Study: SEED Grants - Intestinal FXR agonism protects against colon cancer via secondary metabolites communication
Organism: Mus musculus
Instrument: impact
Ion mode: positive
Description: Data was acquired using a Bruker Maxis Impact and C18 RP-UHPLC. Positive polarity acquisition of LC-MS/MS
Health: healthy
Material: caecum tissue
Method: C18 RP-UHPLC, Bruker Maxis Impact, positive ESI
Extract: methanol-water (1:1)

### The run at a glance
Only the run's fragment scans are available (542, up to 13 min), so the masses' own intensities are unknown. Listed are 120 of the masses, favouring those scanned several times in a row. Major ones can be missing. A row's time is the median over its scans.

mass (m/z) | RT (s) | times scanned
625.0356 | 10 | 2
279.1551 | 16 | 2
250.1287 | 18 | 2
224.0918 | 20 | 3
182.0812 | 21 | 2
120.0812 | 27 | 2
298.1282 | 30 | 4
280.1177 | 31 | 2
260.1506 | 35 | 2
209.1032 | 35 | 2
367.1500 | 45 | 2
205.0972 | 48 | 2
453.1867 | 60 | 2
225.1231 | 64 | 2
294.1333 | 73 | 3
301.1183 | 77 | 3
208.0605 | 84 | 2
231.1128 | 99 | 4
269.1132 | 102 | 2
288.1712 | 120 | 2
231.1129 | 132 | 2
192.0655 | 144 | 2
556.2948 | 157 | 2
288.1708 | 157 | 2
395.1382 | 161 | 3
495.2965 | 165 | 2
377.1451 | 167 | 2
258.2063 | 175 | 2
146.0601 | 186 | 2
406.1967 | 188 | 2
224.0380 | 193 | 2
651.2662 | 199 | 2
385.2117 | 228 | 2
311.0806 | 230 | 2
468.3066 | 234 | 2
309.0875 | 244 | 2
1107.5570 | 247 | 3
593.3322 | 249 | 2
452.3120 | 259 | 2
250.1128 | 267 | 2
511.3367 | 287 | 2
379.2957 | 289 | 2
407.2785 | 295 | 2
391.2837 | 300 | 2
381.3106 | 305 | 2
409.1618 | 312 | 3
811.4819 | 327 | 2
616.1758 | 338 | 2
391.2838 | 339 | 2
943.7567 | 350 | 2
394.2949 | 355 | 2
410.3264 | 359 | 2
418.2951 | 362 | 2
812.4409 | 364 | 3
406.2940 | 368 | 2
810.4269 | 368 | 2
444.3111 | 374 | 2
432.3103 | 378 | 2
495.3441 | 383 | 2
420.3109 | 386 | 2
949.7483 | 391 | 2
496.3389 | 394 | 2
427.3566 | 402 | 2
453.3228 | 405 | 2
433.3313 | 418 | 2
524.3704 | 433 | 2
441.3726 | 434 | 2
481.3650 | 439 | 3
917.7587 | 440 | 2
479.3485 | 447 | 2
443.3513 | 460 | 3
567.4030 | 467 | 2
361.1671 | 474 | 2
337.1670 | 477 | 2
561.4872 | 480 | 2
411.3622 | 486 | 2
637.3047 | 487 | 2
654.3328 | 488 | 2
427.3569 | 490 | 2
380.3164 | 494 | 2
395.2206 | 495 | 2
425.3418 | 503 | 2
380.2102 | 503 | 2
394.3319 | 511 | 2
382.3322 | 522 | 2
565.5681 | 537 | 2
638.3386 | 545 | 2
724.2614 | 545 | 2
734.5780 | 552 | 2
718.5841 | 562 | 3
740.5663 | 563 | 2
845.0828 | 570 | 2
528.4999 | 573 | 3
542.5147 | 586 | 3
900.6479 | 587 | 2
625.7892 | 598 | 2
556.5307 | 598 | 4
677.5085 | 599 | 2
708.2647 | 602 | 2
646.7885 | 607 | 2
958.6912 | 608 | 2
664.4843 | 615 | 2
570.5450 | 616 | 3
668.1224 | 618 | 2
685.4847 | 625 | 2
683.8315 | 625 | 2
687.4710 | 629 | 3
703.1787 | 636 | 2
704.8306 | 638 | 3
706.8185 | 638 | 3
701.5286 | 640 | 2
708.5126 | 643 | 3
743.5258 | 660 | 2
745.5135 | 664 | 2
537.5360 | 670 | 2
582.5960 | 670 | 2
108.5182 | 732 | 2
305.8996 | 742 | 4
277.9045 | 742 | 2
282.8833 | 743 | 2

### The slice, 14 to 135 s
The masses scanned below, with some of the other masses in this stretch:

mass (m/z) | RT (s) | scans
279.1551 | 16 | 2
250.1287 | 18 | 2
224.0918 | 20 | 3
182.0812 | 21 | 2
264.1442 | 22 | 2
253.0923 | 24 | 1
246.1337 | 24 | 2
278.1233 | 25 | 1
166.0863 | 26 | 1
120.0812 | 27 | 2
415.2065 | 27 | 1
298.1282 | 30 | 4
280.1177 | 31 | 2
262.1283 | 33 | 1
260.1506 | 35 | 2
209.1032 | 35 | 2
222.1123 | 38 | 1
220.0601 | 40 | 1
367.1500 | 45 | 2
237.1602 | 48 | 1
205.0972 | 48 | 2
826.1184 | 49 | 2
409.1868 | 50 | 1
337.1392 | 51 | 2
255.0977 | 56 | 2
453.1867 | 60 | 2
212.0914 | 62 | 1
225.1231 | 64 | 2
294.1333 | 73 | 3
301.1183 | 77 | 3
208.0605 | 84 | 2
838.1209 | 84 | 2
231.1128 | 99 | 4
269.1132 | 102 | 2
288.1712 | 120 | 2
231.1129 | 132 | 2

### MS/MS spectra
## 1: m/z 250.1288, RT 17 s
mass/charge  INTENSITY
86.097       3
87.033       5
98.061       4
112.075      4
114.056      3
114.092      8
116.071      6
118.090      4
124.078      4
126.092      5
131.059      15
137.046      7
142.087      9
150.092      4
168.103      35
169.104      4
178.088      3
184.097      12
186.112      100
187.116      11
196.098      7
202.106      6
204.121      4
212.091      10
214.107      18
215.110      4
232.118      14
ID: C10H20NO6+; most likely C10H19NO6 as [M+H]+. No structure assigned. Estimated probability 0.97. Likely class: Carboxylic acids and derivatives.
Possible structures for C10H19NO6 [M+H]+ (probability): CC(C)C(NCC(=O)C(O)C(O)CO)C(=O)O, p=0.30 | O=C(O)CCCCNCC1(O)OCC(O)C1O, p=0.08 | something else, p=0.62
Peak formulas, by exact mass: 98.061 C5H8NO+ | 112.075 C6H10NO+ | 114.092 C6H12NO+ | 116.071 C5H10NO2+ | 126.092 C7H12NO+ | 142.087 C7H12NO2+ | 150.092 C9H12NO+ | 168.103 C9H14NO2+ | 184.097 C9H14NO3+ | 186.112 C9H16NO3+ (loss of CH2O2 + H2O) | 214.107 C10H16NO4+ (loss of 2 H2O) | 232.118 C10H18NO5+ (loss of H2O)

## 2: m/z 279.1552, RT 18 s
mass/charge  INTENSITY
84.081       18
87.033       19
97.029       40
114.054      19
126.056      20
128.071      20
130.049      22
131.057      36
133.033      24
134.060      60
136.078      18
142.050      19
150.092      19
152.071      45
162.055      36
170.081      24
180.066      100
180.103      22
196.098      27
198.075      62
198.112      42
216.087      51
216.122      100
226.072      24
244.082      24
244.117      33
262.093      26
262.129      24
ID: The ion is C11H23N2O6+. Estimated probability 0.99.
Possible structures for C11H22N2O6 [M+H]+ (probability): NC(CCCCNCC(=O)C(O)C(O)CO)C(=O)O, p=0.15 | something else, p=0.85
Peak formulas, by exact mass: 84.081 C5H10N+ | 97.029 C5H5O2+ | 114.054 C5H8NO2+ | 126.056 C6H8NO2+ | 128.071 C6H10NO2+ | 134.060 C8H8NO+ | 142.050 C6H8NO3+ | 150.092 C9H12NO+ | 152.071 C8H10NO2+ | 162.055 C9H8NO2+ | 170.081 C8H12NO3+ | 180.066 C9H10NO3+ | 198.075 C9H12NO4+ | 198.112 C10H16NO3+ | 216.087 C9H14NO5+ | 244.117 C11H18NO5+ (loss of H2O + NH3) | 262.129 C11H20NO6+ (loss of NH3)

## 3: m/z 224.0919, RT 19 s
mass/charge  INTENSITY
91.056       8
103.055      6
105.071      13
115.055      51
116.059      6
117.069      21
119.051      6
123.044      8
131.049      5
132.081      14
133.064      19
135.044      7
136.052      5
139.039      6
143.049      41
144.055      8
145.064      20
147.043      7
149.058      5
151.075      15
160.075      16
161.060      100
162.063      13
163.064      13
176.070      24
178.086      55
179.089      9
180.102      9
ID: C11H14NO4+; most likely C11H13NO4 as [M+H]+. No structure assigned. Estimated probability 0.98.
Possible structures for C11H13NO4 [M+H]+ (probability): CC1(C(=O)O)NCCc2cc(O)c(O)cc21, p=0.33 | CC1NC(C(=O)O)Cc2cc(O)c(O)cc21, p=0.17 | something else, p=0.50
Peak formulas, by exact mass: 103.055 C8H7+ | 115.055 C9H7+ | 123.044 C7H7O2+ | 131.049 C9H7O+ (loss of C2H7NO3) | 132.081 C9H10N+ (loss of C2H4O4) | 133.064 C9H9O+ (loss of C2H5NO3) | 135.044 C8H7O2+ (loss of C3H7NO2) | 139.039 C7H7O3+ (loss of C4H7NO) | 143.049 C10H7O+ | 145.064 C10H9O+ (loss of CH5NO3) | 147.043 C9H7O2+ (loss of C2H7NO2) | 151.075 C9H11O2+ (loss of C2H3NO2) | 160.075 C10H10NO+ (loss of CH2O2 + H2O) | 161.060 C10H9O2+ (loss of CH5NO2) | 176.070 C10H10NO2+ (loss of CH4O2) | 178.086 C10H12NO2+ (loss of CH2O2) | 180.102 C10H14NO2+ (loss of CO2)

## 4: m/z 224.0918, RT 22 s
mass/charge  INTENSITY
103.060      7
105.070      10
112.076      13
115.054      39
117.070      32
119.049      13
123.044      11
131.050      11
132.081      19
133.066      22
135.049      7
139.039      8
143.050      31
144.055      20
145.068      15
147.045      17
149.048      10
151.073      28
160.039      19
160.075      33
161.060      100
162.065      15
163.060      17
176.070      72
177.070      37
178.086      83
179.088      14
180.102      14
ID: C11H14NO4+; most likely C11H13NO4 as [M+H]+. No structure assigned. Estimated probability 0.95.
Possible structures for C11H13NO4 [M+H]+ (probability): CC1(C(=O)O)NCCc2cc(O)c(O)cc21, p=0.33 | CC1NC(C(=O)O)Cc2cc(O)c(O)cc21, p=0.17 | something else, p=0.50
Peak formulas, by exact mass: 105.070 C8H9+ | 112.076 C6H10NO+ | 115.054 C9H7+ | 117.070 C9H9+ | 119.049 C8H7O+ | 123.044 C7H7O2+ | 132.081 C9H10N+ (loss of C2H4O4) | 139.039 C7H7O3+ (loss of C4H7NO) | 143.050 C10H7O+ | 147.045 C9H7O2+ (loss of C2H7NO2) | 160.039 C9H6NO2+ | 160.075 C10H10NO+ (loss of CH2O2 + H2O) | 161.060 C10H9O2+ (loss of CH5NO2) | 176.070 C10H10NO2+ (loss of CH4O2) | 178.086 C10H12NO2+ (loss of CH2O2) | 180.102 C10H14NO2+ (loss of CO2)

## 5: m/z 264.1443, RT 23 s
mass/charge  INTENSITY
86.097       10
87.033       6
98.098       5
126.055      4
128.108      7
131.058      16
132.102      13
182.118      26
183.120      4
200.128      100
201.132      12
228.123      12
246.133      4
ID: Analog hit: a known compound | CC(C)(C)C(N)C(=O)OCC(=O)C(O)C(O)C(O)CO | [M+H]+ | delta -30.0106 | -CH2O. (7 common, 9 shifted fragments) Formula C11H21NO6, [M+H]+. The link is tentative.
Peak formulas, by exact mass: 86.097 C5H12N+ | 126.055 C6H8NO2+ | 128.108 C7H14NO+ | 132.102 C6H14NO2+ | 182.118 C10H16NO2+ | 200.128 C10H18NO3+ (loss of CH2O2 + H2O) | 228.123 C11H18NO4+ (loss of 2 H2O) | 246.133 C11H20NO5+ (loss of H2O)

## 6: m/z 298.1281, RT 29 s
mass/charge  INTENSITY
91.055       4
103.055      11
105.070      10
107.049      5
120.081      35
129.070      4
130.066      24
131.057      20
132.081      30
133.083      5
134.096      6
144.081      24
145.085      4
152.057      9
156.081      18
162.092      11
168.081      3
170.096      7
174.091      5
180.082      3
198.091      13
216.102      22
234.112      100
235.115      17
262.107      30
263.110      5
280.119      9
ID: C14H20NO6+; most likely C14H19NO6 as [M+H]+. No structure assigned. Estimated probability 0.99. Likely class: Carboxylic acids and derivatives.
Possible structures for C14H19NO6 [M+H]+ (probability): O=C(O)C(Cc1ccccc1)NCC1(O)OCC(O)C1O, p=0.28 | O=CC(NC(Cc1ccccc1)C(=O)O)C(O)C(O)CO (in silico), p=0.05 | O=C(O)C(Cc1ccccc1)N=CC(O)C(O)C(O)CO (in silico), p=0.03 | something else, p=0.64
Peak formulas, by exact mass: 91.055 C7H7+ | 103.055 C8H7+ | 105.070 C8H9+ | 107.049 C7H7O+ | 120.081 C8H10N+ | 130.066 C9H8N+ | 132.081 C9H10N+ | 134.096 C9H12N+ | 144.081 C10H10N+ | 156.081 C11H10N+ | 162.092 C10H12NO+ | 170.096 C12H12N+ | 174.091 C11H12NO+ | 198.091 C13H12NO+ | 216.102 C13H14NO2+ | 234.112 C13H16NO3+ (loss of CH2O2 + H2O) | 262.107 C14H16NO4+ (loss of 2 H2O) | 280.119 C14H18NO5+ (loss of H2O)

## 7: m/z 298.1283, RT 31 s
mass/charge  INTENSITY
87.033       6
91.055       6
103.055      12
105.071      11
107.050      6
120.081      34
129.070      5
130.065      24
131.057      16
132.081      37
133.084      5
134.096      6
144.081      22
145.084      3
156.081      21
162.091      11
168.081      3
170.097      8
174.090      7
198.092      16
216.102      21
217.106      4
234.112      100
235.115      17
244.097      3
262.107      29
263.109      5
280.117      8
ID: C14H20NO6+; most likely C14H19NO6 as [M+H]+. No structure assigned. Estimated probability 0.99. Likely class: Carboxylic acids and derivatives.
Possible structures for C14H19NO6 [M+H]+ (probability): O=C(O)C(Cc1ccccc1)NCC1(O)OCC(O)C1O, p=0.28 | O=CC(NC(Cc1ccccc1)C(=O)O)C(O)C(O)CO (in silico), p=0.05 | O=C(O)C(Cc1ccccc1)N=CC(O)C(O)C(O)CO (in silico), p=0.03 | something else, p=0.64
Peak formulas, by exact mass: 91.055 C7H7+ | 103.055 C8H7+ | 105.071 C8H9+ | 107.050 C7H7O+ | 120.081 C8H10N+ | 129.070 C10H9+ | 130.065 C9H8N+ | 132.081 C9H10N+ | 134.096 C9H12N+ | 144.081 C10H10N+ | 156.081 C11H10N+ | 162.091 C10H12NO+ | 170.097 C12H12N+ | 174.090 C11H12NO+ | 198.092 C13H12NO+ | 216.102 C13H14NO2+ | 234.112 C13H16NO3+ (loss of CH2O2 + H2O) | 262.107 C14H16NO4+ (loss of 2 H2O) | 280.117 C14H18NO5+ (loss of H2O)

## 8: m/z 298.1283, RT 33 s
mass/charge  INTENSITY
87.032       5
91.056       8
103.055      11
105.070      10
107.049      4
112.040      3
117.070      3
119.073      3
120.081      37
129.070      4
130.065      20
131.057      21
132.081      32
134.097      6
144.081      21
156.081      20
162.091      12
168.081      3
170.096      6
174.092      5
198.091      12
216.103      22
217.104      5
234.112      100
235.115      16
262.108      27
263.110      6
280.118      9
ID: C14H20NO6+; most likely C14H19NO6 as [M+H]+. No structure assigned. Estimated probability 0.99. Likely class: Carboxylic acids and derivatives.
Possible structures for C14H19NO6 [M+H]+ (probability): O=C(O)C(Cc1ccccc1)NCC1(O)OCC(O)C1O, p=0.28 | O=CC(NC(Cc1ccccc1)C(=O)O)C(O)C(O)CO (in silico), p=0.05 | O=C(O)C(Cc1ccccc1)N=CC(O)C(O)C(O)CO (in silico), p=0.03 | something else, p=0.64
Peak formulas, by exact mass: 103.055 C8H7+ | 105.070 C8H9+ | 107.049 C7H7O+ | 120.081 C8H10N+ | 129.070 C10H9+ | 130.065 C9H8N+ | 132.081 C9H10N+ | 134.097 C9H12N+ | 144.081 C10H10N+ | 156.081 C11H10N+ | 162.091 C10H12NO+ | 170.096 C12H12N+ | 174.092 C11H12NO+ | 198.091 C13H12NO+ | 216.103 C13H14NO2+ | 234.112 C13H16NO3+ (loss of CH2O2 + H2O) | 262.108 C14H16NO4+ (loss of 2 H2O) | 280.118 C14H18NO5+ (loss of H2O)

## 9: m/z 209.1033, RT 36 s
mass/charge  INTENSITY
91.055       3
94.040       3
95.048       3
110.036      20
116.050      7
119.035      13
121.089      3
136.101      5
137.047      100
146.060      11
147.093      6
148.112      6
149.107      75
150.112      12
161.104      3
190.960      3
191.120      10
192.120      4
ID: C9H13N4O2+; most likely C9H12N4O2 as [M+H]+. No structure assigned. Estimated probability 0.90. Likely class: Imidazopyrimidines.
Peak formulas, by exact mass: 110.036 C4H4N3O+ (loss of C5H9NO) | 116.050 C8H6N+ (loss of CH7N3O2) | 119.035 C5H3N4+ (loss of C4H10O2) | 137.047 C5H5N4O+ (loss of C4H8O)

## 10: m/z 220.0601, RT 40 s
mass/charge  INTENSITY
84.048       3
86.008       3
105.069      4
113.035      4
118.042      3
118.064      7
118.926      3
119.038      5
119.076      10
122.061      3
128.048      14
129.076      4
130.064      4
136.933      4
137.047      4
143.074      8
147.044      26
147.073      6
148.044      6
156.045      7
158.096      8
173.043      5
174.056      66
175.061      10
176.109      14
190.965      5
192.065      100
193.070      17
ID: C11H10NO4+; most likely C11H9NO4 as [M+H]+. No structure assigned. Estimated probability 0.88.
Possible structures for C11H9NO4 [M+H]+ (probability): 4-hydroxy-8-methoxyquinoline-2-carboxylic acid, COc1cccc2c(O)cc(C(=O)O)nc12, p=0.14 | COc1cc(C(=O)O)nc2c(O)cccc12, p=0.04 | something else, p=0.82
Peak formulas, by exact mass: 105.069 C8H9+ | 147.044 C9H7O2+ (loss of C2H3NO2) | 156.045 C10H6NO+ (loss of CH2O2 + H2O) | 192.065 C10H10NO3+ (loss of CO)

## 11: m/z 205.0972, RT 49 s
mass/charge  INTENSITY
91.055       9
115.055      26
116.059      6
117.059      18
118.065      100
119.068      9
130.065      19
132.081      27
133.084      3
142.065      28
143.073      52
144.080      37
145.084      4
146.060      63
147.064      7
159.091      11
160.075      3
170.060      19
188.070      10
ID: C11H12N2O2, seen as [M+H]+. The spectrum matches Tryptophan, NC(Cc1c[nH]c2ccccc12)C(=O)O (MSI level 2). No standard was run, so an isomer is possible. (Organoheterocyclic compounds / Indoles and derivatives).
Peak formulas, by exact mass: 115.055 C9H7+ (loss of C2H6N2O2) | 118.065 C8H8N+ (*c1c[nH]c2ccccc12) | 130.065 C9H8N+ indolylmethyl (quinolinium) | 132.081 C9H10N+ (*Cc1c[nH]c2ccccc12) | 142.065 C10H8N+ (loss of CH5NO2) | 143.073 C10H9N+• | 144.080 C10H10N+ (loss of CH3NO2) | 146.060 C9H8NO+ (loss of C2H5NO) | 159.091 C10H11N2+ tryptophan immonium | 170.060 C11H8NO+ (loss of H2O + NH3) | 188.070 C11H10NO2+ (loss of NH3)

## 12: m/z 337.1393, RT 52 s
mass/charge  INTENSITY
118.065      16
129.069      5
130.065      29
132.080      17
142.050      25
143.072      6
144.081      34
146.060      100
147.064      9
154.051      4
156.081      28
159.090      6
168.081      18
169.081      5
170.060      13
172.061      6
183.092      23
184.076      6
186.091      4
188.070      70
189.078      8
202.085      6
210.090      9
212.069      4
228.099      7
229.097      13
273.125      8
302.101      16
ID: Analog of 1-beta-D-Glucopyranosyl-L-tryptophan (NC(Cc1cn(C2OC(CO)C(O)C(O)C2O)c2ccccc12)C(=O)O); mass difference -30.0106, -CH2O. (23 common, 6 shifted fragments) So [M+H]+ of C16H20N2O6. The link is tentative.
Peak formulas, by exact mass: 118.065 C8H8N+ | 130.065 C9H8N+ | 132.080 C9H10N+ | 142.050 C6H8NO3+ | 144.081 C10H10N+ | 146.060 C9H8NO+ | 154.051 C7H8NO3+ | 156.081 C11H10N+ | 168.081 C12H10N+ | 170.060 C11H8NO+ | 172.061 C7H10NO4+ | 183.092 C12H11N2+ | 184.076 C12H10NO+ | 186.091 C12H12NO+ | 188.070 C11H10NO2+ | 210.090 C14H12NO+ | 229.097 C13H13N2O2+ | 302.101 C16H16NO5+ (loss of H2O + NH3)

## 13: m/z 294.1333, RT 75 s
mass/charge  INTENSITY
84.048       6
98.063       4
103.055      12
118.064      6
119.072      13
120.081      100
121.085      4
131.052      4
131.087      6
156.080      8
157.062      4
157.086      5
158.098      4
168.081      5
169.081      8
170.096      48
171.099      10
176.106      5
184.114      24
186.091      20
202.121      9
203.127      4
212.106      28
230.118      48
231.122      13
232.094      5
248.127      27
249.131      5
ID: C15H20NO5+; most likely C15H19NO5 as [M+H]+. No structure assigned. Estimated probability 0.97. Likely class: Carboxylic acids and derivatives.
Possible structures for C15H19NO5 [M+H]+ (probability): CC(=O)C(CCC(=O)O)NC(Cc1ccccc1)C(=O)O (in silico), p=0.17 | something else, p=0.83
Peak formulas, by exact mass: 103.055 C8H7+ | 119.072 C8H9N+• | 120.081 C8H10N+ | 156.080 C11H10N+ | 157.086 C8H13O3+ | 168.081 C12H10N+ | 170.096 C12H12N+ | 176.106 C11H14NO+ | 186.091 C12H12NO+ | 212.106 C14H14NO+ | 230.118 C14H16NO2+ (loss of CH2O2 + H2O) | 248.127 C14H18NO3+ (loss of CH2O2)

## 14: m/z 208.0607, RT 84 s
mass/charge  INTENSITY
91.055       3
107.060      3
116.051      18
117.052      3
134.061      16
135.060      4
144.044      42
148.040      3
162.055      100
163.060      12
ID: C10H10NO4+; most likely C10H9NO4 as [M+H]+. No structure assigned. Estimated probability 0.99.
Possible structures for C10H9NO4 [M+H]+ (probability): 2-(7-hydroxy-2-oxo-1,3-dihydroindol-3-yl)acetic acid, O=C(O)CC1C(=O)Nc2c(O)cccc21, p=0.14 | 2-(6-hydroxy-2-oxo-1,3-dihydroindol-3-yl)acetic acid, O=C(O)CC1C(=O)Nc2cc(O)ccc21, p=0.05 | 2-(5-hydroxy-2-oxo-1,3-dihydroindol-3-yl)acetic acid, O=C(O)CC1C(=O)Nc2ccc(O)cc21 (in silico), p=0.03 | something else, p=0.78
Peak formulas, by exact mass: 134.061 C8H8NO+ (loss of C2H2O3) | 144.044 C9H6NO+ (loss of CH2O2 + H2O) | 162.055 C9H8NO2+ (loss of CH2O2)

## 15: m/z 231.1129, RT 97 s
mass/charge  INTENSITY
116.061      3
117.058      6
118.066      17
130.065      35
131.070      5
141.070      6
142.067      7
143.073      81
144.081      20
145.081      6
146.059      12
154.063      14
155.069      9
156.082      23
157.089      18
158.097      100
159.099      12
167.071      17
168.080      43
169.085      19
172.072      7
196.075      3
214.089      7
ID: C13H14N2O2, seen as [M+H]+. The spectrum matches Tetrahydroharman-3-carboxylic acid, CC1NC(C(=O)O)Cc2c1[nH]c1ccccc21 (MSI level 2).
Peak formulas, by exact mass: 118.066 C8H8N+ | 130.065 C9H8N+ indolylmethyl (quinolinium) | 141.070 C11H9+ (loss of C2H6N2O2) | 143.073 C10H9N+• | 144.081 C10H10N+ (loss of C3H5NO2) | 157.089 C11H11N+• | 158.097 C11H12N+ (loss of C2H3NO2)

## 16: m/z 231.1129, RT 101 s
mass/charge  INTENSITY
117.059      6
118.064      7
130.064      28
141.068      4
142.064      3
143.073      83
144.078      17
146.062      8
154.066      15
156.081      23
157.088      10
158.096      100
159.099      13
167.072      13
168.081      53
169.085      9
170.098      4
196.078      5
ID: C13H14N2O2, seen as [M+H]+. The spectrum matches Tetrahydroharman-3-carboxylic acid, CC1NC(C(=O)O)Cc2c1[nH]c1ccccc21 (MSI level 2). Belongs to Harmala alkaloids.
Peak formulas, by exact mass: 130.064 C9H8N+ indolylmethyl (quinolinium) | 143.073 C10H9N+• | 154.066 C11H8N+ (loss of C2H7NO2) | 156.081 C11H10N+ (loss of C2H5NO2) | 157.088 C11H11N+• | 158.096 C11H12N+ (loss of C2H3NO2) | 167.072 C12H9N+• | 168.081 C12H10N+ (loss of CH5NO2)

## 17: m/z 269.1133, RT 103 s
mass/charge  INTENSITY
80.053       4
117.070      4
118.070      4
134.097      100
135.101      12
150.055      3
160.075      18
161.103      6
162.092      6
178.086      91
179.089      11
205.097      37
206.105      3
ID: C12H17N2O5+; most likely C12H16N2O5 as [M+H]+. No structure assigned. Estimated probability 0.92. Likely class: Carboxylic acids and derivatives.
Possible structures for C12H16N2O5 [M+H]+ (probability): NC(CCCCn1c(C=O)ccc1C(=O)O)C(=O)O (in silico), p=0.19 | something else, p=0.81
Peak formulas, by exact mass: 117.070 C9H9+ | 134.097 C9H12N+ | 178.086 C10H12NO2+ (loss of C2H5NO3) | 205.097 C11H13N2O2+ (loss of CH2O2 + H2O)

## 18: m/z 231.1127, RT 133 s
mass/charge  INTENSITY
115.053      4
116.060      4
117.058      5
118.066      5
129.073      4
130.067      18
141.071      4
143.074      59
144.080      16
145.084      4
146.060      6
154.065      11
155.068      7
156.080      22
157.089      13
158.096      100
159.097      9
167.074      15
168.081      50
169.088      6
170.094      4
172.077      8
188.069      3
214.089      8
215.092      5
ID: Level 2: Tetrahydroharman-3-carboxylic acid | C13H14N2O2 | [M+H]+ | CC1NC(C(=O)O)Cc2c1[nH]c1ccccc21.
Peak formulas, by exact mass: 141.071 C11H9+ (loss of C2H6N2O2) | 143.074 C10H9N+• | 146.060 C9H8NO+ (loss of C4H7NO) | 154.065 C11H8N+ (loss of C2H7NO2) | 156.080 C11H10N+ (loss of C2H5NO2) | 157.089 C11H11N+• | 158.096 C11H12N+ (loss of C2H3NO2) | 168.081 C12H10N+ (loss of CH5NO2)

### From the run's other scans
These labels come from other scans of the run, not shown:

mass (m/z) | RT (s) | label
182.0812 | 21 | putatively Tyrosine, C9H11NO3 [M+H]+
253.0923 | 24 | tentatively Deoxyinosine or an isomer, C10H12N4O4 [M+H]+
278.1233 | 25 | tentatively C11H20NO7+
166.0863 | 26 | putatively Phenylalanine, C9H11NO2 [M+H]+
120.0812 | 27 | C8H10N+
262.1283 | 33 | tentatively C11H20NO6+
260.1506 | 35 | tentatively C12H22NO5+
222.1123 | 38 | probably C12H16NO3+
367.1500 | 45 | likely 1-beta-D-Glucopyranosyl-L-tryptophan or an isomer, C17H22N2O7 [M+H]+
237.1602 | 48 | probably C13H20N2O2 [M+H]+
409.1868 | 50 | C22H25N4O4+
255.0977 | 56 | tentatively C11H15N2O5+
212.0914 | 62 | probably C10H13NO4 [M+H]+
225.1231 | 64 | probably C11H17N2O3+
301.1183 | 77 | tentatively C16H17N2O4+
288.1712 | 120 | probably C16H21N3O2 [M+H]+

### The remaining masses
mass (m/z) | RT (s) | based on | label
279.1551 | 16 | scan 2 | C11H23N2O6+
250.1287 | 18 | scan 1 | probably C10H19NO6 [M+H]+
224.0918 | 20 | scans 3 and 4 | probably C11H13NO4 [M+H]+
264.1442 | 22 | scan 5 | probably C11H21NO6 [M+H]+
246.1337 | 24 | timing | probably [M+H-H2O]+ of the molecule that gives 264.1442 (C11H21NO6)
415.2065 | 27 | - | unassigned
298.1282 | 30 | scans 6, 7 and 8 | probably C14H19NO6 [M+H]+
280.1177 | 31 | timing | probably [M+H-H2O]+ of the molecule that gives 298.1282 (C14H19NO6)
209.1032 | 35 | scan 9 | probably C9H12N4O2 [M+H]+
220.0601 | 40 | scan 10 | probably C11H9NO4 [M+H]+
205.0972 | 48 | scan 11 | putatively Tryptophan, C11H12N2O2 [M+H]+
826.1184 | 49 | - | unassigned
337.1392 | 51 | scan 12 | probably C16H20N2O6 [M+H]+
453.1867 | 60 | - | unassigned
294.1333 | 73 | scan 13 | probably C15H19NO5 [M+H]+
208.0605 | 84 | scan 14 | probably C10H9NO4 [M+H]+
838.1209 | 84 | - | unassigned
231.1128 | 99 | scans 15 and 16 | putatively Tetrahydroharman-3-carboxylic acid, C13H14N2O2 [M+H]+
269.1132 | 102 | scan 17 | probably C12H16N2O5 [M+H]+
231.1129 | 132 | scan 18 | putatively Tetrahydroharman-3-carboxylic acid, C13H14N2O2 [M+H]+

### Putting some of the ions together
- At 22 s, 2 masses probably come from one molecule, C11H21NO6: 264.1442 [M+H]+ and 246.1337 [M+H-H2O]+.
- At 30 s, 2 masses probably come from one molecule, C14H19NO6: 298.1282 [M+H]+ and 280.1177 [M+H-H2O]+.